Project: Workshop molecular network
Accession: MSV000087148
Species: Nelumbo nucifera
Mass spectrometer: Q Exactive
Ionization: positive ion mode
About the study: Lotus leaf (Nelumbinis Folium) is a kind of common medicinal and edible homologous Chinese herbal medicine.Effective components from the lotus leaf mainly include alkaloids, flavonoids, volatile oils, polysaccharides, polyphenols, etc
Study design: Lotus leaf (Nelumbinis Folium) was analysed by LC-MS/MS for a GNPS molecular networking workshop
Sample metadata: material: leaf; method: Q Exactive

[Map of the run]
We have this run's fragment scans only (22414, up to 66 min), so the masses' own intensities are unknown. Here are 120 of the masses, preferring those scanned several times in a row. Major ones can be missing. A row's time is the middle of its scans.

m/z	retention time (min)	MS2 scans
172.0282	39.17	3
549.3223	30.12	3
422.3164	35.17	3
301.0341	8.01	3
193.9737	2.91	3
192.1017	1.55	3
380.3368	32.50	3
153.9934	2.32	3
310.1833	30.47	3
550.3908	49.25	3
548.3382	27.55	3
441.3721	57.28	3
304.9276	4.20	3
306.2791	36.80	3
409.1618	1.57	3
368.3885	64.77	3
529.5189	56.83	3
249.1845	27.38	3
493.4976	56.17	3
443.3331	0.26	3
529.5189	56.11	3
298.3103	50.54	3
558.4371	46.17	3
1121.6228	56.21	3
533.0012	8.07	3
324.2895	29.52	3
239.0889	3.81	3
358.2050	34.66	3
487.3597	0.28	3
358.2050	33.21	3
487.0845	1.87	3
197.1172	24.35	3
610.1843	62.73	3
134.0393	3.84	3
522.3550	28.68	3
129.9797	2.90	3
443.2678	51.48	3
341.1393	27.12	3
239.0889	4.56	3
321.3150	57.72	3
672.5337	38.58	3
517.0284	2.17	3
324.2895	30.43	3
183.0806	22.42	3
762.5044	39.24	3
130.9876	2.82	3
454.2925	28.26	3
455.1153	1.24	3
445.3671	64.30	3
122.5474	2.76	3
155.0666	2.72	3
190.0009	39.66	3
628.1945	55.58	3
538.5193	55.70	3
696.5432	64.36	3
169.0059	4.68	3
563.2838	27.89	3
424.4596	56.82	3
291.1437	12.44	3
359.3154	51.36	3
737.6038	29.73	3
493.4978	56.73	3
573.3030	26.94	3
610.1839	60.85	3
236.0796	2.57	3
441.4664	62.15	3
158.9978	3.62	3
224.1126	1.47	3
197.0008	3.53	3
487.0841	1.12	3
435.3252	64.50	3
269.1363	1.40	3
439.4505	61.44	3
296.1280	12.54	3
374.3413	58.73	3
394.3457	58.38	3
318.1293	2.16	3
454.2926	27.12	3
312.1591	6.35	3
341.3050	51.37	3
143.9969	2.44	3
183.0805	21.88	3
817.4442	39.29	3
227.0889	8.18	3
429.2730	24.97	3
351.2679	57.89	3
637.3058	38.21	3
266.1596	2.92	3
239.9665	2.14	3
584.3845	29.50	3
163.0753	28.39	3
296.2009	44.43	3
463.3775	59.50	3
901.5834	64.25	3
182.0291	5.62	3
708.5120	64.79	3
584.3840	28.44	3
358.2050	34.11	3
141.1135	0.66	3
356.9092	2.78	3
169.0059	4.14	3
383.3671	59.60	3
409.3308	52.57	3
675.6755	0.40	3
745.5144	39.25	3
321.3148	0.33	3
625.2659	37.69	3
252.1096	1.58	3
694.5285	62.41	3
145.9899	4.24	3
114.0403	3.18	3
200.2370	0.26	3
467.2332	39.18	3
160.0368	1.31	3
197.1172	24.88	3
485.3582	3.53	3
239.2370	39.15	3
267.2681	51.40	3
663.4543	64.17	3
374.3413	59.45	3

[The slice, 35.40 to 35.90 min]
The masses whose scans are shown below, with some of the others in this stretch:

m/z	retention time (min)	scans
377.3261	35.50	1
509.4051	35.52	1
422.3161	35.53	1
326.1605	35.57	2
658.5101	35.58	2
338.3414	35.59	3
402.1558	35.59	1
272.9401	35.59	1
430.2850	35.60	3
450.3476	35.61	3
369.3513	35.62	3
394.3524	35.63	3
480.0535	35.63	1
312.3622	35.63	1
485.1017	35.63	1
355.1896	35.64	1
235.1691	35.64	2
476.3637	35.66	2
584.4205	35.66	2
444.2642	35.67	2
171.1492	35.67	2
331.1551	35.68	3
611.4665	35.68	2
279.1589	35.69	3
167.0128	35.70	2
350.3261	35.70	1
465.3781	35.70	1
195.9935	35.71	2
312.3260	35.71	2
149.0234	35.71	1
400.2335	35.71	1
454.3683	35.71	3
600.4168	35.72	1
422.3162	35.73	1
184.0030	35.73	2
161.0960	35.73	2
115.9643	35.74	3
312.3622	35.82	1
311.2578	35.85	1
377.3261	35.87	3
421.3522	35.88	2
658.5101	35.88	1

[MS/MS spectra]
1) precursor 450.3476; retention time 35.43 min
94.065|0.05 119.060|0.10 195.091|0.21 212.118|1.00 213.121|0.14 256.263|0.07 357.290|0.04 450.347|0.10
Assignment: Ion C29H44N3O+, likely [M+H]+ of C29H43N3O; structure open. (p = 0.93).
Fragment ions:
- 450.347: precursor
- 357.290: C23H37N2O+ (loss of C6H7N)
- 256.263: C16H34NO+
- 212.118: C13H14N3+
- 195.091: C13H11N2+
- 119.060: C7H7N2+
- 94.065: C6H8N+
Ranked candidates for C29H43N3O [M+H]+:
- CCCCCCCCCCCCCCCC(=O)NC(=Nc1ccccc1)Nc1ccccc1 (in silico) 22%
- not listed 78%

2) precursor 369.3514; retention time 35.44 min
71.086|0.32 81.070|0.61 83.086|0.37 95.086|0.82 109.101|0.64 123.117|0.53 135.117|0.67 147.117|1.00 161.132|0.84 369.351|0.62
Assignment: Ion formula C27H45+; adduct and structure open. (p = 1.00).
Fragment ions:
- 369.351: precursor
- 161.132: C12H17+
- 147.117: C11H15+
- 135.117: C10H15+
- 123.117: C9H15+
- 109.101: C8H13+
- 95.086: C7H11+
- 83.086: C6H11+
- 81.070: C6H9+
- 71.086: C5H11+
Ranked candidates:
- Cholestan-3-One, CC(C)CCCC(C)C1CCC2C3CCC4CC(=O)CCC4(C)C3CCC12C as [M+H-H2O]+ 18%
- 5-beta-cholestan-3-beta,6-beta-diol, CC(C)CCCC(C)C1CCC2C3CC(O)C4CC(O)CCC4(C)C3CCC12C as [M+H-2H2O]+ 7%
- 5beta-cholestane-3alpha,7alpha-diol, CC(C)CCCC(C)C1CCC2C3C(O)CC4CC(O)CCC4(C)C3CCC12C as [M+H-2H2O]+ 6%
- 5alpha-Hydroxycholesterol, CC(C)CCCC(C)C1CCC2C3CCC4(O)CC(O)CCC4(C)C3CCC12C as [M+H-2H2O]+ 6%
- CC(C)CCCC(C)C1CCC2C3CCC4CC(O)CC(O)C4(C)C3CCC12C as [M+H-2H2O]+ 5%
- not listed 58%

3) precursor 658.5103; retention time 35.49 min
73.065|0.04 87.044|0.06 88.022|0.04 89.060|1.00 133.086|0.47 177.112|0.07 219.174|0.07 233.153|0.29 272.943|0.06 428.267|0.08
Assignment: Ion C33H72NO11+, likely [M+NH4]+ of C33H68O11; structure open. (p = 0.74).
Fragment ions:
- 233.153: C15H21O2+
- 219.174: C15H23O+
- 177.112: C8H17O4+
- 133.086: C6H13O3+
- 89.060: C4H9O2+
- 87.044: C4H7O2+
Ranked candidates for C33H68O11 [M+NH4]+:
- C13-Alcohol-10-ethoxylate, CCCCCCCCCCCCCOCCOCCOCCOCCOCCOCCOCCOCCOCCOCCO 15%
- CCCCCCCCCCCC(C)OCCOCCOCCOCCOCCOCCOCCOCCOCCOCCO 15%
- CC(C)CCCCCCCCCCOCCOCCOCCOCCOCCOCCOCCOCCOCCOCCO 5%
- not listed 65%

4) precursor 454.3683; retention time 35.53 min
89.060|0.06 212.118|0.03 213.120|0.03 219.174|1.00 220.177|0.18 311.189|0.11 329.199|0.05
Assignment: Ion formula probably C30H48NO2+. (p = 0.51).
Fragment ions:
- 219.174: C15H23O+

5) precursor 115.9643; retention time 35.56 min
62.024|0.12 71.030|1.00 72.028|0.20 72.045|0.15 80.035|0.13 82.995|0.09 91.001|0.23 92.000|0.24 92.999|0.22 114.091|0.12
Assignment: No confident match or formula.

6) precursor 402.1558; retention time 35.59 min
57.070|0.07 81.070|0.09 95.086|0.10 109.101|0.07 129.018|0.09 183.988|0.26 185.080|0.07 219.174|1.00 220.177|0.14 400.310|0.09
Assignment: Fragments with one fitting formula: 109.101 C8H13+, 95.086 C7H11+, 81.070 C6H9+, 57.070 C4H9+.

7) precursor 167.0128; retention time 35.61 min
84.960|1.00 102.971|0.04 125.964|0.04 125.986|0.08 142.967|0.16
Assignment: Reads as inorganic or metal-containing ion. (p = 0.80)

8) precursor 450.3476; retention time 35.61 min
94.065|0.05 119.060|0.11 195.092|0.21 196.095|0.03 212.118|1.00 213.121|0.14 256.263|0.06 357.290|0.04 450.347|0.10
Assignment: Ion C29H44N3O+, likely [M+H]+ of C29H43N3O; structure open. (p = 0.93).
Fragment ions:
- 450.347: precursor
- 256.263: C16H34NO+
- 212.118: C13H14N3+
- 195.092: C13H11N2+
- 119.060: C7H7N2+
- 94.065: C6H8N+
Ranked candidates for C29H43N3O [M+H]+:
- CCCCCCCCCCCCCCCC(=O)NC(=Nc1ccccc1)Nc1ccccc1 (in silico) 22%
- not listed 78%

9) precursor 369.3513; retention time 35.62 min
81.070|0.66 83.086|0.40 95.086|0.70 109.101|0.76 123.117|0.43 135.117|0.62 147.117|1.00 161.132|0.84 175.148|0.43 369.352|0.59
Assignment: Ion formula C27H45+; adduct and structure open. (p = 1.00).
Fragment ions:
- 369.352: precursor
- 175.148: C13H19+
- 161.132: C12H17+
- 147.117: C11H15+
- 135.117: C10H15+
- 123.117: C9H15+
- 109.101: C8H13+
- 95.086: C7H11+
- 83.086: C6H11+
- 81.070: C6H9+
Ranked candidates:
- Cholestan-3-One, CC(C)CCCC(C)C1CCC2C3CCC4CC(=O)CCC4(C)C3CCC12C as [M+H-H2O]+ 18%
- 5-beta-cholestan-3-beta,6-beta-diol, CC(C)CCCC(C)C1CCC2C3CC(O)C4CC(O)CCC4(C)C3CCC12C as [M+H-2H2O]+ 7%
- 5beta-cholestane-3alpha,7alpha-diol, CC(C)CCCC(C)C1CCC2C3C(O)CC4CC(O)CCC4(C)C3CCC12C as [M+H-2H2O]+ 6%
- 5alpha-Hydroxycholesterol, CC(C)CCCC(C)C1CCC2C3CCC4(O)CC(O)CCC4(C)C3CCC12C as [M+H-2H2O]+ 6%
- CC(C)CCCC(C)C1CCC2C3CCC4CC(O)CC(O)C4(C)C3CCC12C as [M+H-2H2O]+ 5%
- not listed 58%

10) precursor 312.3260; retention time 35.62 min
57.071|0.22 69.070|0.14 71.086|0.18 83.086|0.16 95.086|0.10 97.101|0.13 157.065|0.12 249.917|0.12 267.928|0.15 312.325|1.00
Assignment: Ion C20H42NO+, likely [M+H]+ of C20H41NO; structure open. (p = 0.81).
Fragment ions:
- 312.325: precursor
- 97.101: C7H13+
- 95.086: C7H11+
- 83.086: C6H11+
- 71.086: C5H11+
- 69.070: C5H9+
- 57.071: C4H9+

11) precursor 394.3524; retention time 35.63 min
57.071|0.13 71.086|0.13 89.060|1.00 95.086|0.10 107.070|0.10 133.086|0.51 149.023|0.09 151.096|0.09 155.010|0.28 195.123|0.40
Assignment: Ion formula probably C21H48NO5+. (p = 0.67).
Fragment ions:
- 195.123: C8H19O5+
- 151.096: C6H15O4+
- 107.070: C4H11O3+
- 95.086: C7H11+
- 71.086: C5H11+
- 57.071: C4H9+
Ranked candidates for C21H44O5 [M+NH4]+:
- 2-[2-[2-(2-tridecoxyethoxy)ethoxy]ethoxy]ethanol, CCCCCCCCCCCCCOCCOCCOCCOCCO 14%
- 2-[2-[2-(2-tridecan-7-yloxyethoxy)ethoxy]ethoxy]ethanol, CCCCCCC(CCCCCC)OCCOCCOCCOCCO 4%
- CCCCCCCCCCCC(C)OCCOCCOCCOCCO (in silico) 4%
- not listed 78%

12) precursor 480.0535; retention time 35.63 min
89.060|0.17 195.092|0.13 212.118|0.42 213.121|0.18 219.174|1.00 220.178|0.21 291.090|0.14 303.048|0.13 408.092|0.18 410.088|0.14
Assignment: Fragments with one fitting formula: 89.060 C4H9O2+. Often a marker: 89.060 (polyethylene glycol unit); isomers are possible.

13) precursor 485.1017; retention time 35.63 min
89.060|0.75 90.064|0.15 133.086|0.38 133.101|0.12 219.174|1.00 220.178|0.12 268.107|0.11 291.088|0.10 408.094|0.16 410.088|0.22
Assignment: Fragments with one fitting formula: 133.101 C10H13+, 133.086 C6H13O3+, 89.060 C4H9O2+. Often a marker: 133.086 (polyethylene glycol unit), 89.060 (polyethylene glycol unit); isomers are possible.

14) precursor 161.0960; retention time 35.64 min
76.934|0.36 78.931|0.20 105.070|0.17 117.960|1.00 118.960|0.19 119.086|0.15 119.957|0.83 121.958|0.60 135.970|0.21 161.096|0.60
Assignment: Ion formula probably C11H13O+. The call may need more than this one scan. Some main peaks are unassigned, so the spectrum may be mixed.

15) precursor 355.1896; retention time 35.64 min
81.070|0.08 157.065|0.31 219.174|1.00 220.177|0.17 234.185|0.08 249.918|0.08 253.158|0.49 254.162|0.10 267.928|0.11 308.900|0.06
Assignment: Ion C22H27O4+, likely [M+H]+ of C22H26O4; structure open. (p = 0.96).
Fragment ions:
- 253.158: C18H21O+
- 219.174: C15H23O+
- 157.065: C11H9O+
- 81.070: C6H9+
Ranked candidates for C22H26O4 [M+H]+:
- CC(=O)Oc1ccc2c(c1)C=CC1C2CCC2(C)C(OC(C)=O)CCC12 (in silico) 13%
- not listed 87%

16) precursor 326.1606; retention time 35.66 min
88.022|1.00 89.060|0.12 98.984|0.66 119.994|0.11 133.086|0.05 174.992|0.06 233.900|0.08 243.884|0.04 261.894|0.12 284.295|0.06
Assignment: [M+H]+ of C17H27NOS2; a weak lead is CN(C)C(=S)Sc1cc(C(C)(C)C)c(O)c(C(C)(C)C)c1 or something close to it. (p = 0.51).
Fragment ions:
- 119.994: C3H6NS2+
- 88.022: C3H6NS+
Ranked candidates for C17H27NOS2 [M+H]+:
- CN(C)C(=S)Sc1cc(C(C)(C)C)c(O)c(C(C)(C)C)c1 36%
- not listed 64%

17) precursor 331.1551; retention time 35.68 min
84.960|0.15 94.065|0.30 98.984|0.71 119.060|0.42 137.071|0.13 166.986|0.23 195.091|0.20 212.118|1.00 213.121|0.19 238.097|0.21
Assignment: Ion formula probably C20H19N4O+. (p = 0.69). Likely class: Benzene and substituted derivatives.
Fragment ions:
- 212.118: C13H14N3+
- 195.091: C13H11N2+
- 137.071: C7H9N2O+
- 119.060: C7H7N2+
- 94.065: C6H8N+
Ranked candidates for C20H18N4O [M+H]+:
- 1-(N,N'-diphenylcarbamimidoyl)-3-phenylurea, O=C(NC(=Nc1ccccc1)Nc1ccccc1)Nc1ccccc1 34%
- not listed 66%

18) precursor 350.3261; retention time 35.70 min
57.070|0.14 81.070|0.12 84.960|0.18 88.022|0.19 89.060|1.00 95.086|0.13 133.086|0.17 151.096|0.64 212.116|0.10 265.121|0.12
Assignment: [M+NH4]+ of C19H40O4; a weak lead is 2-[2-(2-tridecoxyethoxy)ethoxy]ethanol, CCCCCCCCCCCCCOCCOCCOCCO or something close to it. (p = 0.51).
Fragment ions:
- 151.096: C6H15O4+
- 95.086: C7H11+
- 81.070: C6H9+
- 57.070: C4H9+
Ranked candidates for C19H40O4 [M+NH4]+:
- 2-[2-(2-tridecoxyethoxy)ethoxy]ethanol, CCCCCCCCCCCCCOCCOCCOCCO 13%
- not listed 87%

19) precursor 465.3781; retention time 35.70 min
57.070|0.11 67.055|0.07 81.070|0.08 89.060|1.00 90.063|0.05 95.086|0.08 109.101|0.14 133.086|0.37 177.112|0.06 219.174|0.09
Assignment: Ion C25H53O7+, likely [M+H]+ of C25H52O7; structure open. (p = 0.79).
Fragment ions:
- 219.174: C15H23O+
- 109.101: C8H13+
- 95.086: C7H11+
- 81.070: C6H9+
- 67.055: C5H7+
- 57.070: C4H9+
Ranked candidates for C25H52O7 [M+H]+:
- CCCCCCCCCCCCCOCCOCCOCCOCCOCCOCCO 14%
- not listed 86%

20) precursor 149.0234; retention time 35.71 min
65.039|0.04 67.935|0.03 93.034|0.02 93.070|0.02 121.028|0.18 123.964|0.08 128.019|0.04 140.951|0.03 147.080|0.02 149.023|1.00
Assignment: Ion formula C8H5O3+; adduct and structure open. Possibly formed in the source. (p = 0.99).
Fragment ions:
- 149.023: precursor
- 121.028: C7H5O2+ (loss of CO)
- 93.034: C6H5O+ (loss of C2O2)
- 65.039: C5H5+ (loss of C3O3)

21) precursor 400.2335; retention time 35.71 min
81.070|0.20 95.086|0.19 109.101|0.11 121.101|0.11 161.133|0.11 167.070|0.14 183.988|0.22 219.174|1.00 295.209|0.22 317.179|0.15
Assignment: Fragments with one fitting formula: 161.133 C12H17+, 121.101 C9H13+, 109.101 C8H13+, 95.086 C7H11+, 81.070 C6H9+. Ranked ion formulas (unconfirmed): C20H34NO7+ 0.36.

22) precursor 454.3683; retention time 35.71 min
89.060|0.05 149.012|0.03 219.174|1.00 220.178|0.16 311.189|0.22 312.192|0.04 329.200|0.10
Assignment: Ranked ion formulas (unconfirmed): C30H48NO2+ 0.77. If right, neutral C30H47NO2, [M+H]+.

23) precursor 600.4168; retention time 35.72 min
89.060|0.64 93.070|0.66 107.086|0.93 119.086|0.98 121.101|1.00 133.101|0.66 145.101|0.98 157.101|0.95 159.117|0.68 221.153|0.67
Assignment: Fragments with one fitting formula: 159.117 C12H15+, 157.101 C12H13+, 145.101 C11H13+, 133.101 C10H13+, 121.101 C9H13+, 119.086 C9H11+, 107.086 C8H11+, 93.070 C7H9+, 89.060 C4H9O2+. Often a marker: 89.060 (polyethylene glycol unit); isomers are possible.

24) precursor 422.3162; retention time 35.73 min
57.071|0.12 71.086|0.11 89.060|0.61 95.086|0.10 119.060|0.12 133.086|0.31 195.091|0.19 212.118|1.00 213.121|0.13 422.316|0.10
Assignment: Fragments with one fitting formula: 133.086 C6H13O3+, 119.060 C7H7N2+, 95.086 C7H11+, 89.060 C4H9O2+, 71.086 C5H11+. Often a marker: 133.086 (polyethylene glycol unit), 89.060 (polyethylene glycol unit); isomers are possible.

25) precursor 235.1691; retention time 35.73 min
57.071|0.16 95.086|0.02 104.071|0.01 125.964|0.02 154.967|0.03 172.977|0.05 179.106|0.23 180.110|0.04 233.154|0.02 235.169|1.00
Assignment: [M+H]+ of C15H22O2; a weak lead is 3,5-Ditert-butyl-4-hydroxybenzaldehyde, CC(C)(C)c1cc(C=O)cc(C(C)(C)C)c1O or something close to it. (p = 0.53).
Fragment ions:
- 235.169: precursor
- 179.106: C11H15O2+ (loss of C4H8)
- 95.086: C7H11+
- 57.071: C4H9+
Ranked candidates for C15H22O2 [M+H]+:
- 3,5-Ditert-butyl-4-hydroxybenzaldehyde, CC(C)(C)c1cc(C=O)cc(C(C)(C)C)c1O 40%
- 3,5-Di-tert-butylsalicylaldehyde, CC(C)(C)c1cc(C=O)c(O)c(C(C)(C)C)c1 6%
- not listed 54%

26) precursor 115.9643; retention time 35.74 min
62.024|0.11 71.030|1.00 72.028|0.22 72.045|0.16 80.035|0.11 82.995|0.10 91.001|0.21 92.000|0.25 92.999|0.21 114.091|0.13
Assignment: No confident match or formula.

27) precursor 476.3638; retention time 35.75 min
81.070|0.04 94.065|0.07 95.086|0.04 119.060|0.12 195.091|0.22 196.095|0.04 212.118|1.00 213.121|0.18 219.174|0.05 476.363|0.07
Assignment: Ion formula probably C31H46N3O+. (p = 0.58).
Fragment ions:
- 476.363: precursor
- 219.174: C15H23O+
- 212.118: C13H14N3+
- 195.091: C13H11N2+
- 119.060: C7H7N2+
- 94.065: C6H8N+

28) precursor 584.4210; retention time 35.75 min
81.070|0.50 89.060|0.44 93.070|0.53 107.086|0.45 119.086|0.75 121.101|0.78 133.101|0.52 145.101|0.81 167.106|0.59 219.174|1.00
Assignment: Fragments with one fitting formula: 145.101 C11H13+, 133.101 C10H13+, 121.101 C9H13+, 119.086 C9H11+, 107.086 C8H11+, 93.070 C7H9+, 89.060 C4H9O2+, 81.070 C6H9+. Often a marker: 89.060 (polyethylene glycol unit); isomers are possible.

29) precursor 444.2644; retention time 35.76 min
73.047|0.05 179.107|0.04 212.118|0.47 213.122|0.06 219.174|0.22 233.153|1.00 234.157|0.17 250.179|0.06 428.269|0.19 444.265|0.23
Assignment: Ranked ion formulas (unconfirmed): C28H34N3O2+ 0.52. If right, neutral C28H33N3O2, [M+H]+. If C28H34N3O2+: fragments: 233.153 C15H21O2+, 219.174 C15H23O+, 212.118 C13H14N3+, 179.107 C11H15O2+.

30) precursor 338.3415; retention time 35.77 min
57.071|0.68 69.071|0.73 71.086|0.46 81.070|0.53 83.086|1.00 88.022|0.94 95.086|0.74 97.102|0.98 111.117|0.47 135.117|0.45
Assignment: Ion C22H44NO+, likely [M+H]+ of C22H43NO; structure open. (p = 0.92). Likely class: Fatty Acyls.
Fragment ions:
- 135.117: C10H15+
- 111.117: C8H15+
- 97.102: C7H13+
- 95.086: C7H11+
- 83.086: C6H11+
- 81.070: C6H9+
- 71.086: C5H11+
- 69.071: C5H9+
- 57.071: C4H9+

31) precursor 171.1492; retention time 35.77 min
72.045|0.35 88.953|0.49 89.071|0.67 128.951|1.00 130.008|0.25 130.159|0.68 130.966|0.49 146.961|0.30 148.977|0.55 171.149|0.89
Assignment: Ion formula probably C9H19N2O+. The call may need more than this one scan. Some main peaks are unassigned, so the spectrum may be mixed.

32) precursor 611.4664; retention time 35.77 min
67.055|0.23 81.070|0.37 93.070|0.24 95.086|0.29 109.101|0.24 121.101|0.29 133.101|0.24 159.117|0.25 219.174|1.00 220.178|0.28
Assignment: Level 3: related to DG 36:6, with -H2 (-2.0157 Da). Likely C39H62O5, observed as [M+H]+. Reads as two fewer hydrogens (one more ring or double bond). The formula is firmer than the structure.
Fragment ions:
- 159.117: C12H15+
- 133.101: C10H13+
- 121.101: C9H13+
- 109.101: C8H13+
- 95.086: C7H11+
- 93.070: C7H9+
- 81.070: C6H9+
- 67.055: C5H7+

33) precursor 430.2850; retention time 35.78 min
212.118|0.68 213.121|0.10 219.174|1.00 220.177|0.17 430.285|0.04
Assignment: Ion formula probably C28H36N3O+. (p = 0.63).
Fragment ions:
- 430.285: precursor
- 219.174: C15H23O+
- 212.118: C13H14N3+
Ranked candidates for C28H35N3O [M+H]+:
- CC(C)(C)c1cc(CNC(=Nc2ccccc2)Nc2ccccc2)cc(C(C)(C)C)c1O (in silico) 13%
- not listed 87%

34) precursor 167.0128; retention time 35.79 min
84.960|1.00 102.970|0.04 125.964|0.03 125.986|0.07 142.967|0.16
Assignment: Reads as inorganic or metal-containing ion. (p = 0.80)

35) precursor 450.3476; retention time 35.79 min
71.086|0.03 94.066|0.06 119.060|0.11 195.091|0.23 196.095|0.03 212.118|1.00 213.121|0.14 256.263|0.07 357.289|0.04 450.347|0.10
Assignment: Ion C29H44N3O+, likely [M+H]+ of C29H43N3O; structure open. (p = 0.93).
Fragment ions:
- 450.347: precursor
- 212.118: C13H14N3+
- 195.091: C13H11N2+
- 119.060: C7H7N2+
- 94.066: C6H8N+
Ranked candidates for C29H43N3O [M+H]+:
- CCCCCCCCCCCCCCCC(=O)NC(=Nc1ccccc1)Nc1ccccc1 (in silico) 22%
- not listed 78%

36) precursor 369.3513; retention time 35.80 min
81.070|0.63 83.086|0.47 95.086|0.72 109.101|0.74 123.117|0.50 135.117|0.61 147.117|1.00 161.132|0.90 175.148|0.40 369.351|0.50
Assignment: Ion formula C27H45+; adduct and structure open. (p = 1.00).
Fragment ions:
- 369.351: precursor
- 175.148: C13H19+
- 161.132: C12H17+
- 147.117: C11H15+
- 135.117: C10H15+
- 123.117: C9H15+
- 109.101: C8H13+
- 95.086: C7H11+
- 83.086: C6H11+
- 81.070: C6H9+
Ranked candidates:
- Cholestan-3-One, CC(C)CCCC(C)C1CCC2C3CCC4CC(=O)CCC4(C)C3CCC12C as [M+H-H2O]+ 18%
- 5-beta-cholestan-3-beta,6-beta-diol, CC(C)CCCC(C)C1CCC2C3CC(O)C4CC(O)CCC4(C)C3CCC12C as [M+H-2H2O]+ 7%
- 5beta-cholestane-3alpha,7alpha-diol, CC(C)CCCC(C)C1CCC2C3C(O)CC4CC(O)CCC4(C)C3CCC12C as [M+H-2H2O]+ 6%
- 5alpha-Hydroxycholesterol, CC(C)CCCC(C)C1CCC2C3CCC4(O)CC(O)CCC4(C)C3CCC12C as [M+H-2H2O]+ 6%
- CC(C)CCCC(C)C1CCC2C3CCC4CC(O)CC(O)C4(C)C3CCC12C as [M+H-2H2O]+ 5%
- not listed 58%

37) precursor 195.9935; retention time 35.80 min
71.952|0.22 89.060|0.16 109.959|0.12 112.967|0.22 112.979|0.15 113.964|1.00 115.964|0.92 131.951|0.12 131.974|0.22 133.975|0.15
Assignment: Reads as inorganic or metal-containing ion. (p = 0.80)

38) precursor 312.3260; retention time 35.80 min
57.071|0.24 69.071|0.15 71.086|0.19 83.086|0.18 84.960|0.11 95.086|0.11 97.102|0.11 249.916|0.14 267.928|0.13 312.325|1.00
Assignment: Ion C20H42NO+, likely [M+H]+ of C20H41NO; structure open. (p = 0.77).
Fragment ions:
- 312.325: precursor
- 97.102: C7H13+
- 95.086: C7H11+
- 83.086: C6H11+
- 71.086: C5H11+
- 69.071: C5H9+
- 57.071: C4H9+

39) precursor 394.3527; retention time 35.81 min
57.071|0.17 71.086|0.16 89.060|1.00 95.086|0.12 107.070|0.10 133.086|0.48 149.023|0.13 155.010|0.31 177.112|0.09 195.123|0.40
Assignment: Ion formula probably C21H48NO5+. (p = 0.67).
Fragment ions:
- 195.123: C8H19O5+
- 107.070: C4H11O3+
- 95.086: C7H11+
- 71.086: C5H11+
- 57.071: C4H9+
Ranked candidates for C21H44O5 [M+NH4]+:
- 2-[2-[2-(2-tridecoxyethoxy)ethoxy]ethoxy]ethanol, CCCCCCCCCCCCCOCCOCCOCCOCCO 14%
- 2-[2-[2-(2-tridecan-7-yloxyethoxy)ethoxy]ethoxy]ethanol, CCCCCCC(CCCCCC)OCCOCCOCCOCCO 4%
- CCCCCCCCCCCC(C)OCCOCCOCCOCCO (in silico) 4%
- not listed 78%

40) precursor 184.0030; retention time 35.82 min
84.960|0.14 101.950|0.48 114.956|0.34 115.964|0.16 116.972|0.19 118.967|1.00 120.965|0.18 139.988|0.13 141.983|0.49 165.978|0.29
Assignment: Reads as inorganic or metal-containing ion. (p = 0.80)

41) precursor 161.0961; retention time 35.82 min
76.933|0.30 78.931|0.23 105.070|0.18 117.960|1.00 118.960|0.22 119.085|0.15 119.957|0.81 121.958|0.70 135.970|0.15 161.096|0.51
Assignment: Ion formula probably C11H13O+. The call may need more than this one scan. Some main peaks are unassigned, so the spectrum may be mixed.

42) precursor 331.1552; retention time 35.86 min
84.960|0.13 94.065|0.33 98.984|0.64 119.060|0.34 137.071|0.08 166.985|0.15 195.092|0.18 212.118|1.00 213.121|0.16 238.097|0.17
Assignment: Ion formula probably C20H19N4O+. (p = 0.69).
Fragment ions:
- 238.097: C14H12N3O+ (loss of C6H7N)
- 212.118: C13H14N3+
- 195.092: C13H11N2+
- 137.071: C7H9N2O+
- 119.060: C7H7N2+
- 94.065: C6H8N+
Ranked candidates for C20H18N4O [M+H]+:
- 1-(N,N'-diphenylcarbamimidoyl)-3-phenylurea, O=C(NC(=Nc1ccccc1)Nc1ccccc1)Nc1ccccc1 34%
- not listed 66%

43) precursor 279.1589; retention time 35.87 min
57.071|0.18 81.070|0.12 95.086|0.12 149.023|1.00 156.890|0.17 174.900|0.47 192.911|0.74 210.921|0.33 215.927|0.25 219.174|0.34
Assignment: Ion C16H23O4+, likely [M+H]+ of C16H22O4; structure open. Some main peaks are unassigned, so the spectrum may be mixed.

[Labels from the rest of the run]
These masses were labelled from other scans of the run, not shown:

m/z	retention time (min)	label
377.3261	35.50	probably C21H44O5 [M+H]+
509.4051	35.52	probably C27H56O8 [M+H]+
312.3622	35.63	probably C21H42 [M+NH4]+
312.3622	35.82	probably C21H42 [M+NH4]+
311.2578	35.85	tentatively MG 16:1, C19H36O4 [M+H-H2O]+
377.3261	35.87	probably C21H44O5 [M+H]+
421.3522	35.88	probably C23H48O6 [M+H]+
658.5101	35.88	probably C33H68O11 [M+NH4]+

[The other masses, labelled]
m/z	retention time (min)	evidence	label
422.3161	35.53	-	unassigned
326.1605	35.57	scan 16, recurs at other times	tentatively CN(C)C(=S)Sc1cc(C(C)(C)C)c(O)c(C(C)(C)C)c1 or an isomer, C17H27NOS2 [M+H]+ (perhaps background, or a peak's tail)
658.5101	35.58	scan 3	probably C33H68O11 [M+NH4]+
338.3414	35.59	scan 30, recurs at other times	probably C22H43NO [M+H]+ (perhaps background, or a peak's tail)
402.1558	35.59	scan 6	unassigned
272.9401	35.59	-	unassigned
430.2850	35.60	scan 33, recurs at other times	tentatively C28H36N3O+ (perhaps background, or a peak's tail)
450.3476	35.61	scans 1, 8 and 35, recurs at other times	probably C29H43N3O [M+H]+ (perhaps background, or a peak's tail)
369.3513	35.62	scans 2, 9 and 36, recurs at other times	C27H45+ (perhaps background, or a peak's tail)
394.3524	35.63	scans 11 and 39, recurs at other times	tentatively C21H48NO5+ (perhaps background, or a peak's tail)
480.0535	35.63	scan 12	unassigned
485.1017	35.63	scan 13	unassigned
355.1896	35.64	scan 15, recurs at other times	probably C22H26O4 [M+H]+ (perhaps background, or a peak's tail)
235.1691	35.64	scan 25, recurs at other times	tentatively 3,5-Ditert-butyl-4-hydroxybenzaldehyde or an isomer, C15H22O2 [M+H]+, usually a lab contaminant (perhaps background, or a peak's tail)
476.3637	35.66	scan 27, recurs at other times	tentatively C31H46N3O+ (perhaps background, or a peak's tail)
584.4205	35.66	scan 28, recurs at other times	unassigned (perhaps background, or a peak's tail)
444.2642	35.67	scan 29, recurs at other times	unassigned (perhaps background, or a peak's tail)
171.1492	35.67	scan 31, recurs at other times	tentatively C9H19N2O+ (the spectrum may be mixed) (perhaps background, or a peak's tail)
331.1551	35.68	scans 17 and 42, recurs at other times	tentatively C20H19N4O+ (perhaps background, or a peak's tail)
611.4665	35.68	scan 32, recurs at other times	probably C39H62O5 [M+H]+ (perhaps background, or a peak's tail)
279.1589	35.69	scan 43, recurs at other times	probably C16H22O4 [M+H]+ (the spectrum may be mixed) (perhaps background, or a peak's tail)
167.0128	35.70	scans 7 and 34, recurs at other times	probably an inorganic or metal-containing ion (perhaps background, or a peak's tail)
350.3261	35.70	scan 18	tentatively 2-[2-(2-tridecoxyethoxy)ethoxy]ethanol or an isomer, C19H40O4 [M+NH4]+, usually a lab contaminant
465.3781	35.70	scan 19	probably C25H52O7 [M+H]+
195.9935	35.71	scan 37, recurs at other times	probably an inorganic or metal-containing ion (perhaps background, or a peak's tail)
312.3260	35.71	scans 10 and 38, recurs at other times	probably C20H41NO [M+H]+ (perhaps background, or a peak's tail)
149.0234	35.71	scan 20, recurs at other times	C8H5O3+ (perhaps background, or a peak's tail)
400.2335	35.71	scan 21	unassigned
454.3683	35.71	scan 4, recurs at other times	tentatively C30H48NO2+ (perhaps background, or a peak's tail)
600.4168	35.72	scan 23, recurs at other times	unassigned (perhaps background, or a peak's tail)
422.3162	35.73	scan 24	unassigned
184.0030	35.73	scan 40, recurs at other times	probably an inorganic or metal-containing ion (perhaps background, or a peak's tail)
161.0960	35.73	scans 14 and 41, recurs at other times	tentatively C11H13O+ (the spectrum may be mixed) (perhaps background, or a peak's tail)
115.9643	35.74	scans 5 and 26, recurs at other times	unassigned (perhaps background, or a peak's tail)